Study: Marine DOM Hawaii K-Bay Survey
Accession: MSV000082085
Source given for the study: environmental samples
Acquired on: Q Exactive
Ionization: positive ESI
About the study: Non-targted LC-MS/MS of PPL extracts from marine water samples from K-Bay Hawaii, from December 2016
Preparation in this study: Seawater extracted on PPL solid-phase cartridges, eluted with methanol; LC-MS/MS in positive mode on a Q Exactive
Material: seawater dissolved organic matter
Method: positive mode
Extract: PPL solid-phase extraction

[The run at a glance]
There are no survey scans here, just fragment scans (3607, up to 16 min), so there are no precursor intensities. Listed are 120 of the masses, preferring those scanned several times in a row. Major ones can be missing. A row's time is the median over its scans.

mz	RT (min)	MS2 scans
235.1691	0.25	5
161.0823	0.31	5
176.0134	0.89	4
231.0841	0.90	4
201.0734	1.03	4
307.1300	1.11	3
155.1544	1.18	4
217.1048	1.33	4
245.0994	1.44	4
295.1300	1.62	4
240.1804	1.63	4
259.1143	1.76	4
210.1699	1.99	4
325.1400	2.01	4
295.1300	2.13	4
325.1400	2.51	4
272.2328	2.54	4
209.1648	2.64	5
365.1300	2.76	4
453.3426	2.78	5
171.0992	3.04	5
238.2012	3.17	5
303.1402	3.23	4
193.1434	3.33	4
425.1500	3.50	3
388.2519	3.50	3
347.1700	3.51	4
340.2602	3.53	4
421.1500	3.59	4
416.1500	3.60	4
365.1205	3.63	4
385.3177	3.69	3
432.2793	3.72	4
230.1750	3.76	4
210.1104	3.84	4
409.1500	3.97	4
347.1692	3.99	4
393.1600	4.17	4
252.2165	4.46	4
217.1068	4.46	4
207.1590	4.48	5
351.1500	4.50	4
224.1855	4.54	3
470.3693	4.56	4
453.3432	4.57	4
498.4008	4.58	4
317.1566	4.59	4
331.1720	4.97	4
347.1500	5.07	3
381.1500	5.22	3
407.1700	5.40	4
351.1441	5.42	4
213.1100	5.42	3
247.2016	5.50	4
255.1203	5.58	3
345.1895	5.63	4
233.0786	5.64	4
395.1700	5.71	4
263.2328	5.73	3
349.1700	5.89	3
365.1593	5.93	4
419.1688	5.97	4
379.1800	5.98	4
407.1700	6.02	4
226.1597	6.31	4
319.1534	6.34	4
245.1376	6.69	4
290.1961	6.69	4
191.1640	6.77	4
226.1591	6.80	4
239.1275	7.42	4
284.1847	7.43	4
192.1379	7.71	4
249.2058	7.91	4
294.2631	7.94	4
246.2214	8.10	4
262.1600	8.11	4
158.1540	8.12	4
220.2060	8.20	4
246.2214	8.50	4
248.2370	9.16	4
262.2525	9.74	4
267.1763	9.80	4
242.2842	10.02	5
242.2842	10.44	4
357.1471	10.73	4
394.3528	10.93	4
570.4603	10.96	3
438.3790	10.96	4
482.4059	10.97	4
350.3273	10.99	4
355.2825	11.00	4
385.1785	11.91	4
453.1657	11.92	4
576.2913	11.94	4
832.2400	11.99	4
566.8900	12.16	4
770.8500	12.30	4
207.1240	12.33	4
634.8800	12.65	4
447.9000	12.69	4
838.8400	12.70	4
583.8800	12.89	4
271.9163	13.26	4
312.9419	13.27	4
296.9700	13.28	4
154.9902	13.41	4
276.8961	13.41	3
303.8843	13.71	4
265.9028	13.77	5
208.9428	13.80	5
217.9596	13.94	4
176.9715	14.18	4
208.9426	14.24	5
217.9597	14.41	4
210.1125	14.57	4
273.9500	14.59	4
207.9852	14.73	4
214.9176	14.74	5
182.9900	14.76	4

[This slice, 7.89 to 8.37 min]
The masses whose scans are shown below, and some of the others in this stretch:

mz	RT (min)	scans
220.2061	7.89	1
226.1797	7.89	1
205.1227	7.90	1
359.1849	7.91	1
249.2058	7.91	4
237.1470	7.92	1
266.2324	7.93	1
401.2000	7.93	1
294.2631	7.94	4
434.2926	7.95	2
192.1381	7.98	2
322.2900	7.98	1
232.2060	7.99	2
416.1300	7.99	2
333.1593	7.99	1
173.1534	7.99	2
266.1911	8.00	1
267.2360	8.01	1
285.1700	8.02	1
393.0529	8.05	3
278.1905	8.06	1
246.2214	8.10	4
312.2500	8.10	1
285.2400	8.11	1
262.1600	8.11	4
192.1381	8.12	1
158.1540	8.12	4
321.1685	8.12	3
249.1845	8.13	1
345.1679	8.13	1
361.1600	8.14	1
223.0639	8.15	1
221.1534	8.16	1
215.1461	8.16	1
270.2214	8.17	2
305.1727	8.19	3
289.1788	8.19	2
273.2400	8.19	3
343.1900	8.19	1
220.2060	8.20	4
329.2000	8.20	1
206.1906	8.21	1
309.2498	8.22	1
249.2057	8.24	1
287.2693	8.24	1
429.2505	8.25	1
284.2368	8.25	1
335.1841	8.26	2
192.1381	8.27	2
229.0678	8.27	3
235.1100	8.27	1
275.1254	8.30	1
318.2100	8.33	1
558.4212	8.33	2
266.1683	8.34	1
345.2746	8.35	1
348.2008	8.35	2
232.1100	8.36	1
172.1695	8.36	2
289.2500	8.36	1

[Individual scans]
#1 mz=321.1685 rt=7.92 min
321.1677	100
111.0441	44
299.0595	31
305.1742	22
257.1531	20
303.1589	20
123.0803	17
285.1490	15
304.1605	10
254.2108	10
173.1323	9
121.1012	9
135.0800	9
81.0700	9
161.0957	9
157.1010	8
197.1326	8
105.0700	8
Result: Ion formula probably C18H25O5+. (p = 0.79).
Annotated peaks:
- 81.0700 C6H9+
- 105.0700 C8H9+
- 111.0441 C6H7O2+
- 121.1012 C9H13+
- 123.0803 C8H11O+
- 135.0800 C9H11O+
- 157.1010 C12H13+
- 161.0957 C11H13O+
- 173.1323 C13H17+
- 197.1326 C15H17+
- 257.1531 C17H21O2+
- 285.1490 C18H21O3+
- 303.1589 C18H23O4+
- 321.1677 C18H25O5+ precursor

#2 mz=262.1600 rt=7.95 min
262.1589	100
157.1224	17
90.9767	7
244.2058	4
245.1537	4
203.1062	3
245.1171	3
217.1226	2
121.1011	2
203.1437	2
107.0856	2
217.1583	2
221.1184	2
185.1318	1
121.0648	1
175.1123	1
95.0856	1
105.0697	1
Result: Small ions: 105.0697 C8H9+, 95.0856 C7H11+. No confident formula. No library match.

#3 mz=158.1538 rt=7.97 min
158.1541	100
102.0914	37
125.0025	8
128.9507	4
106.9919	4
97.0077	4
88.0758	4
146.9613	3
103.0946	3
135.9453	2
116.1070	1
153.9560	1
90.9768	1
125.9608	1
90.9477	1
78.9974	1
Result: Ion C9H20NO+, likely [M+H]+ of C9H19NO; structure open. (p = 0.86).
Ranked candidates for C9H19NO [M+H]+:
- 3-methyl-N-(2-methylpropyl)butanamide, CC(C)CNC(=O)CC(C)C 0.06
- N-(2-methylpropyl)pentanamide, CCCCC(=O)NCC(C)C 0.06
- N,N-dibutylformamide, CCCCN(C=O)CCCC 0.05
- not listed 0.83
Annotated peaks:
- 88.0758 C4H10NO+
- 102.0914 C5H12NO+
- 158.1541 C9H20NO+ precursor

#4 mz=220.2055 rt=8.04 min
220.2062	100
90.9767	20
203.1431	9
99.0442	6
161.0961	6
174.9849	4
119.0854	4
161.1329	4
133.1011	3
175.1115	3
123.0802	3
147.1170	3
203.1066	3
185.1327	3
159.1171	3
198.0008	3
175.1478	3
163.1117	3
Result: Ion formula probably C15H26N+.

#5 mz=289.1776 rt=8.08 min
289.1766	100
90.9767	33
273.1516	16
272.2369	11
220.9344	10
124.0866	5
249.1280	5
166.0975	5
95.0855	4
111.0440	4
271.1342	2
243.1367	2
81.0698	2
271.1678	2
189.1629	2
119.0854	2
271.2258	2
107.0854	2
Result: Ion formula probably C16H26NaO3+. Another ion of the same compound would help confirm this.

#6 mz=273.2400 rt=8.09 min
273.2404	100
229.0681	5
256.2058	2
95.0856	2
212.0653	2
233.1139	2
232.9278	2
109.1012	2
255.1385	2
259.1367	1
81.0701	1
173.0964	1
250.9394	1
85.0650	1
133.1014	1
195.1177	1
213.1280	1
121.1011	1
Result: No confident formula. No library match.

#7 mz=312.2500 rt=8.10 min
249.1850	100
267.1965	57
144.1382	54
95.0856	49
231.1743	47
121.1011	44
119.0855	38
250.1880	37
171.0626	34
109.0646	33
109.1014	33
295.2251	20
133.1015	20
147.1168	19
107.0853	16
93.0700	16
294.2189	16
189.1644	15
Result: Neutral losses: NH3 to 295.2251. Small ions: 109.1014 C8H13+, 107.0853 C8H11+, 95.0856 C7H11+, 93.0700 C7H9+. No confident formula. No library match.

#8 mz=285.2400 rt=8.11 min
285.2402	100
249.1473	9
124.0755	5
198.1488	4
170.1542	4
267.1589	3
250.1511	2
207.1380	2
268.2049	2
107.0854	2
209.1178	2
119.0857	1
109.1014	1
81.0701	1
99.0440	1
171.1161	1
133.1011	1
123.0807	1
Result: Small ions: 81.0701 C6H9+. No confident formula. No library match.

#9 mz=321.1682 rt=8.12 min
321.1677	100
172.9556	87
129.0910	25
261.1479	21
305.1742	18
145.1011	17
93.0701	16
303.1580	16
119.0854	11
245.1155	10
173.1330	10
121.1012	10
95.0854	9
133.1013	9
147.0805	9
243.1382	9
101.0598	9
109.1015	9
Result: Ion formula probably C18H25O5+. (p = 0.57).
Annotated peaks:
- 93.0701 C7H9+
- 95.0854 C7H11+
- 101.0598 C5H9O2+
- 109.1015 C8H13+
- 119.0854 C9H11+
- 121.1012 C9H13+
- 129.0910 C7H13O2+
- 133.1013 C10H13+
- 145.1011 C11H13+
- 147.0805 C10H11O+
- 173.1330 C13H17+
- 243.1382 C16H19O2+
- 261.1479 C16H21O3+
- 303.1580 C18H23O4+
- 321.1677 C18H25O5+ precursor

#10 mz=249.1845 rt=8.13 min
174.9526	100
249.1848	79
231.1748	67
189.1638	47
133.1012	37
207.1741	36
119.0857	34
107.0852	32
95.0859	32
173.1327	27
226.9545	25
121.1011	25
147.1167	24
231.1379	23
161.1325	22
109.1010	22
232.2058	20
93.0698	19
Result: The ion is C16H25O2+. (p = 1.00).
Annotated peaks:
- 93.0698 C7H9+
- 95.0859 C7H11+
- 107.0852 C8H11+
- 109.1010 C8H13+
- 119.0857 C9H11+
- 121.1011 C9H13+
- 133.1012 C10H13+
- 147.1167 C11H15+
- 161.1325 C12H17+
- 173.1327 C13H17+
- 189.1638 C14H21+
- 207.1741 C14H23O+
- 231.1748 C16H23O+
- 249.1848 C16H25O2+ precursor

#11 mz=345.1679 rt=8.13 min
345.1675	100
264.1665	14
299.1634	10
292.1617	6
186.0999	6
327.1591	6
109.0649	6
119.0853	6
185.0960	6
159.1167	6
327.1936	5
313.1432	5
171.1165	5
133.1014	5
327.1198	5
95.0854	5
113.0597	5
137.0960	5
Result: Ion formula probably C20H25O5+. (p = 0.54).
Annotated peaks:
- 95.0854 C7H11+
- 109.0649 C7H9O+
- 113.0597 C6H9O2+
- 119.0853 C9H11+
- 133.1014 C10H13+
- 137.0960 C9H13O+
- 159.1167 C12H15+
- 171.1165 C13H15+
- 185.0960 C13H13O+
- 299.1634 C19H23O3+
- 313.1432 C19H21O4+
- 327.1591 C20H23O4+
- 345.1675 C20H25O5+ precursor

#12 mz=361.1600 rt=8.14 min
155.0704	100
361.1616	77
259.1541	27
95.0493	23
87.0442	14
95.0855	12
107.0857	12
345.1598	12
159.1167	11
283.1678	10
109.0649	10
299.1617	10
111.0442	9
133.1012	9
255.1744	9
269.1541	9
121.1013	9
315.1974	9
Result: Small ions: 159.1167 C12H15+, 133.1012 C10H13+, 121.1013 C9H13+, 107.0857 C8H11+, 95.0855 C7H11+, 87.0442 C4H7O2+. No confident formula. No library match.

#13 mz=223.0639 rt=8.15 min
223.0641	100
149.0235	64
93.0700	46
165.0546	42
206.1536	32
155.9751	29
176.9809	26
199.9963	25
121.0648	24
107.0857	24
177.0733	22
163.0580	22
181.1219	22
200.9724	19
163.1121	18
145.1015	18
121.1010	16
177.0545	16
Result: Small ions: 107.0857 C8H11+, 93.0700 C7H9+. No confident formula. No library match.

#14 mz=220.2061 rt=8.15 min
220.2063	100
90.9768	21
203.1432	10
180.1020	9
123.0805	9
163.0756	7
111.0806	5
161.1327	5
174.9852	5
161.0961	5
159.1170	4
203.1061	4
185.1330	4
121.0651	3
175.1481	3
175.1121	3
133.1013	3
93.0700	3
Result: Ion formula probably C15H26N+.

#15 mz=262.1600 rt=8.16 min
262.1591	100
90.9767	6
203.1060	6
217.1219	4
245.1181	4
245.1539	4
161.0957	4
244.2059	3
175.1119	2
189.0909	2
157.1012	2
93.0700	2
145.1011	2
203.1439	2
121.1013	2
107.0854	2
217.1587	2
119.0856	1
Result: Small ions: 157.1012 C12H13+. No confident formula. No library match.

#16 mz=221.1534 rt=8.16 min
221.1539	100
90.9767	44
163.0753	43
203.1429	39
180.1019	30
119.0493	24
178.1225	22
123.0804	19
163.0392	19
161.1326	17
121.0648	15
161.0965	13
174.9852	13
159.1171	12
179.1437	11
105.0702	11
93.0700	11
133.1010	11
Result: Ion C14H21O2+, likely [M+H]+ of C14H20O2; structure open. (p = 0.83).
Annotated peaks:
- 93.0700 C7H9+
- 105.0702 C8H9+
- 119.0493 C8H7O+
- 121.0648 C8H9O+
- 123.0804 C8H11O+
- 133.1010 C10H13+
- 159.1171 C12H15+
- 161.0965 C11H13O+
- 161.1326 C12H17+
- 163.0753 C10H11O2+
- 179.1437 C12H19O+
- 203.1429 C14H19O+
- 221.1539 C14H21O2+ precursor

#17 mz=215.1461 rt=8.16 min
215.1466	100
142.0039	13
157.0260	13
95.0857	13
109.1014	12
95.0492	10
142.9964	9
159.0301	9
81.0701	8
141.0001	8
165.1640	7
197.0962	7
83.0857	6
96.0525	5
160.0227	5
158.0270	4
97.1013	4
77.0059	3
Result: Ion formula probably C12H23OS+. This scan alone may not settle the call.

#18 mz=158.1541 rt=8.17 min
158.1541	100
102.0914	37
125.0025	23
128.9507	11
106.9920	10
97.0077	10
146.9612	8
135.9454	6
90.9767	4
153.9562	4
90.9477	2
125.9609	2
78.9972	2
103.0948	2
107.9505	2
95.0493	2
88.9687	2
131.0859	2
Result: Ion C9H20NO+, likely [M+H]+ of C9H19NO; structure open.

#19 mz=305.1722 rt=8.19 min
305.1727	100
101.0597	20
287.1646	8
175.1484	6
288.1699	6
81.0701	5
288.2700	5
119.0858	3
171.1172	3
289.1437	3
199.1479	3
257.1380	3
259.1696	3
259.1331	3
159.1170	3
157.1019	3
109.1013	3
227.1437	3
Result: Ion formula probably C16H26NaO4+. (p = 0.88).
Annotated peaks:
- 81.0701 C6H9+
- 101.0597 C5H9O2+
- 109.1013 C8H13+
- 119.0858 C9H11+
- 157.1019 C12H13+
- 159.1170 C12H15+
- 171.1172 C13H15+
- 175.1484 C13H19+
- 199.1479 C15H19+
- 227.1437 C16H19O+
- 288.1699 C16H25NaO3+•
- 305.1727 C16H26NaO4+ precursor

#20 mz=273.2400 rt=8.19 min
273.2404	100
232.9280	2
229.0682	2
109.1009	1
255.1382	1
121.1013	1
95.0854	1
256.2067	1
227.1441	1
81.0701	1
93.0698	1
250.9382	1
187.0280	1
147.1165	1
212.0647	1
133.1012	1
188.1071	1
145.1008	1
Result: No confident formula. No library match.

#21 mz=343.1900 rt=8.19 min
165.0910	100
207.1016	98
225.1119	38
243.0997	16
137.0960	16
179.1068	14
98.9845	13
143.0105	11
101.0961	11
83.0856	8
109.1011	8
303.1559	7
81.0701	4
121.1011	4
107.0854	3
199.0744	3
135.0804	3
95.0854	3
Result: Ion formula probably C21H27O4+. (p = 0.82).
Annotated peaks:
- 81.0701 C6H9+
- 83.0856 C6H11+
- 101.0961 C6H13O+
- 109.1011 C8H13+
- 137.0960 C9H13O+
- 165.0910 C10H13O2+
- 179.1068 C11H15O2+
- 207.1016 C12H15O3+
- 225.1119 C12H17O4+

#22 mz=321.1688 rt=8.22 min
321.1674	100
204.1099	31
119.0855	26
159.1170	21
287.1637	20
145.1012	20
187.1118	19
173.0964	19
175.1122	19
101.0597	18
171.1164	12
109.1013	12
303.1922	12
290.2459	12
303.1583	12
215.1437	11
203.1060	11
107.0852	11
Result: Ion C18H25O5+, likely [M+H]+ of C18H24O5; structure open. (p = 0.76).
Ranked candidates for C18H24O5 [M+H]+:
- CC(=O)OC1C=C(C)CCC2OC2(C)CC2OC(=O)C3(CC3)C12 0.17
- C=C(C)C1CCC(C)(OC(=O)C(=O)OC)C2CC(=O)C(C)=C2C1 0.04
- not listed 0.79
Annotated peaks:
- 101.0597 C5H9O2+
- 107.0852 C8H11+
- 109.1013 C8H13+
- 119.0855 C9H11+
- 145.1012 C11H13+
- 159.1170 C12H15+
- 171.1164 C13H15+
- 173.0964 C12H13O+
- 175.1122 C12H15O+
- 187.1118 C13H15O+
- 203.1060 C13H15O2+
- 215.1437 C15H19O+
- 303.1583 C18H23O4+
- 321.1674 C18H25O5+ precursor

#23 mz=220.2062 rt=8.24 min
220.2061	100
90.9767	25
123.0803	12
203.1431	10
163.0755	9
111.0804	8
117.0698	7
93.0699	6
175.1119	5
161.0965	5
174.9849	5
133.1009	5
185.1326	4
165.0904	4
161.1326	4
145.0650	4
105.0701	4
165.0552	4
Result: Ion formula probably C15H26N+.

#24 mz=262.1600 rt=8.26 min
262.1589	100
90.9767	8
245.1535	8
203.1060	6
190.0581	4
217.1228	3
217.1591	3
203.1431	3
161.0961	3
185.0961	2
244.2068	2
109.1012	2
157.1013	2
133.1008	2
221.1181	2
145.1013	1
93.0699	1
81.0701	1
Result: Small ions: 157.1013 C12H13+, 109.1012 C8H13+, 81.0701 C6H9+. No confident formula. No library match.

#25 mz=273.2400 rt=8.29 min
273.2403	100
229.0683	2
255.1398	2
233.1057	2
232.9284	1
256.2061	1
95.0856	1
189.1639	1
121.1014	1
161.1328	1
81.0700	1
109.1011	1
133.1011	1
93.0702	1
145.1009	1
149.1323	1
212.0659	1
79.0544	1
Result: No confident formula. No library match.

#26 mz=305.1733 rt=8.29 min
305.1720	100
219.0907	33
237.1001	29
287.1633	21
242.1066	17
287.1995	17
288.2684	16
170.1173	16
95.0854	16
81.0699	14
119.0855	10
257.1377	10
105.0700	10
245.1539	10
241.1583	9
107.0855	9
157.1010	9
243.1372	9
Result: Neutral losses: H2O to 287.1633, C2H4O2 to 245.1539, CH2O2 + H2O to 241.1583. Small ions: 157.1010 C12H13+, 119.0855 C9H11+, 107.0855 C8H11+, 105.0700 C8H9+, 95.0854 C7H11+, 81.0699 C6H9+. No confident formula. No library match.

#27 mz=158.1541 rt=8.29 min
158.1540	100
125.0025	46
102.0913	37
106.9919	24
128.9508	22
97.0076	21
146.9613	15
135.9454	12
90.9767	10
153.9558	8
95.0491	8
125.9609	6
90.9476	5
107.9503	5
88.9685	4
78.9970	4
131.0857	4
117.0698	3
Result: Ion formula probably C9H20NO+. Much of the strong signal is not assigned to this ion.

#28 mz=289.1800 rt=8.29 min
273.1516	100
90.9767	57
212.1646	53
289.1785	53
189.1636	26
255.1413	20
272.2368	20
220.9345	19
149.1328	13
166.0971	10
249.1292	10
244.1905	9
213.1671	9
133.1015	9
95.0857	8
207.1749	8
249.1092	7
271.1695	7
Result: Ion formula probably C18H25O3+. This scan alone may not settle the call. Much of the strong signal is not assigned to this ion.

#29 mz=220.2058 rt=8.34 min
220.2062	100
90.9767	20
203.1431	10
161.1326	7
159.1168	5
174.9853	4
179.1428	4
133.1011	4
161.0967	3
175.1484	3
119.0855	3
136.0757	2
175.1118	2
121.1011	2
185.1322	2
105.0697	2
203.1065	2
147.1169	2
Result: Ion formula probably C15H26N+.

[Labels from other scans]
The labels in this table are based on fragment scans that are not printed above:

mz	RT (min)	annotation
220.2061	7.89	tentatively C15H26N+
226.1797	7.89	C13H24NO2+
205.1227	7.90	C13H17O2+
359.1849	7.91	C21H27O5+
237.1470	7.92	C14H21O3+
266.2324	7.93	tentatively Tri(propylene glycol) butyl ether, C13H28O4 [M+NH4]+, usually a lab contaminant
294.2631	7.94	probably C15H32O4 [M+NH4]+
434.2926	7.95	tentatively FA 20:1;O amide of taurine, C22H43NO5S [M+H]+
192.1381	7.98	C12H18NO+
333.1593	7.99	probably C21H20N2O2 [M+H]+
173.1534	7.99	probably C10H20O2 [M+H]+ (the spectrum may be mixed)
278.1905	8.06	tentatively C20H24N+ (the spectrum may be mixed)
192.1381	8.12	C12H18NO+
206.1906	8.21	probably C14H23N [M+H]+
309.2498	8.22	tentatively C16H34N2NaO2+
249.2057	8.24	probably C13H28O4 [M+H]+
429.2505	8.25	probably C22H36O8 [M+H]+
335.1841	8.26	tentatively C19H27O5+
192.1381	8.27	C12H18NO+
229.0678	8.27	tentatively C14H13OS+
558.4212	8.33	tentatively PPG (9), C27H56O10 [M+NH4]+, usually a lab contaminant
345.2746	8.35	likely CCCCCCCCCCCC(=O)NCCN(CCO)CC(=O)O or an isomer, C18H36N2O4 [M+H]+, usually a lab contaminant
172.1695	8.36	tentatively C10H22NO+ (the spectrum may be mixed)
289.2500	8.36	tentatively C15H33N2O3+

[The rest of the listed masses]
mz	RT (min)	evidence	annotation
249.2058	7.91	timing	probably [M+H]+ of the molecule that gives 266.2324 (tentatively Tri(propylene glycol) butyl ether), usually a lab contaminant
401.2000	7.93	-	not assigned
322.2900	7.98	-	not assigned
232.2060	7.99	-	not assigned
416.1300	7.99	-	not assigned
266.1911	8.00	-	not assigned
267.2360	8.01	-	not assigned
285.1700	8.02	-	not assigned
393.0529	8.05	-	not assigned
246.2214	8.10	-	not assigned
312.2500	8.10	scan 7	not assigned
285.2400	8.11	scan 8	not assigned
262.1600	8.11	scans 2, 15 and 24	not assigned
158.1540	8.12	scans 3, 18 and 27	probably C9H19NO [M+H]+
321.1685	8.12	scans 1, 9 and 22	probably C18H24O5 [M+H]+
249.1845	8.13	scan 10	C16H25O2+
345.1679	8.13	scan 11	tentatively C20H25O5+
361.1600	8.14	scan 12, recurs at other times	not assigned (perhaps background, or a peak's tail)
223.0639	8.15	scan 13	not assigned
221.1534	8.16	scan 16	probably C14H20O2 [M+H]+
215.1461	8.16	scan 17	tentatively C12H23OS+
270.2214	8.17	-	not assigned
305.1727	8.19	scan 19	tentatively C16H26NaO4+
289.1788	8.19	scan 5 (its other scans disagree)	tentatively C16H26NaO3+
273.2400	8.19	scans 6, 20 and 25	not assigned
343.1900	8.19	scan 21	tentatively C21H27O4+
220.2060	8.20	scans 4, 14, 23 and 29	tentatively C15H26N+
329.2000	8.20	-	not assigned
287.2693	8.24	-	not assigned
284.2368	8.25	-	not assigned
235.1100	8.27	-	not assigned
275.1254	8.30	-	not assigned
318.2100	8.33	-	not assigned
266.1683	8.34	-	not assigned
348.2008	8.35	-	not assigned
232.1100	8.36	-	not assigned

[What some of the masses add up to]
- At 7.93 min, 2 masses probably come from one molecule, tentatively Tri(propylene glycol) butyl ether (C13H28O4), usually a lab contaminant: 266.2324 [M+NH4]+ and 249.2058 [M+H]+.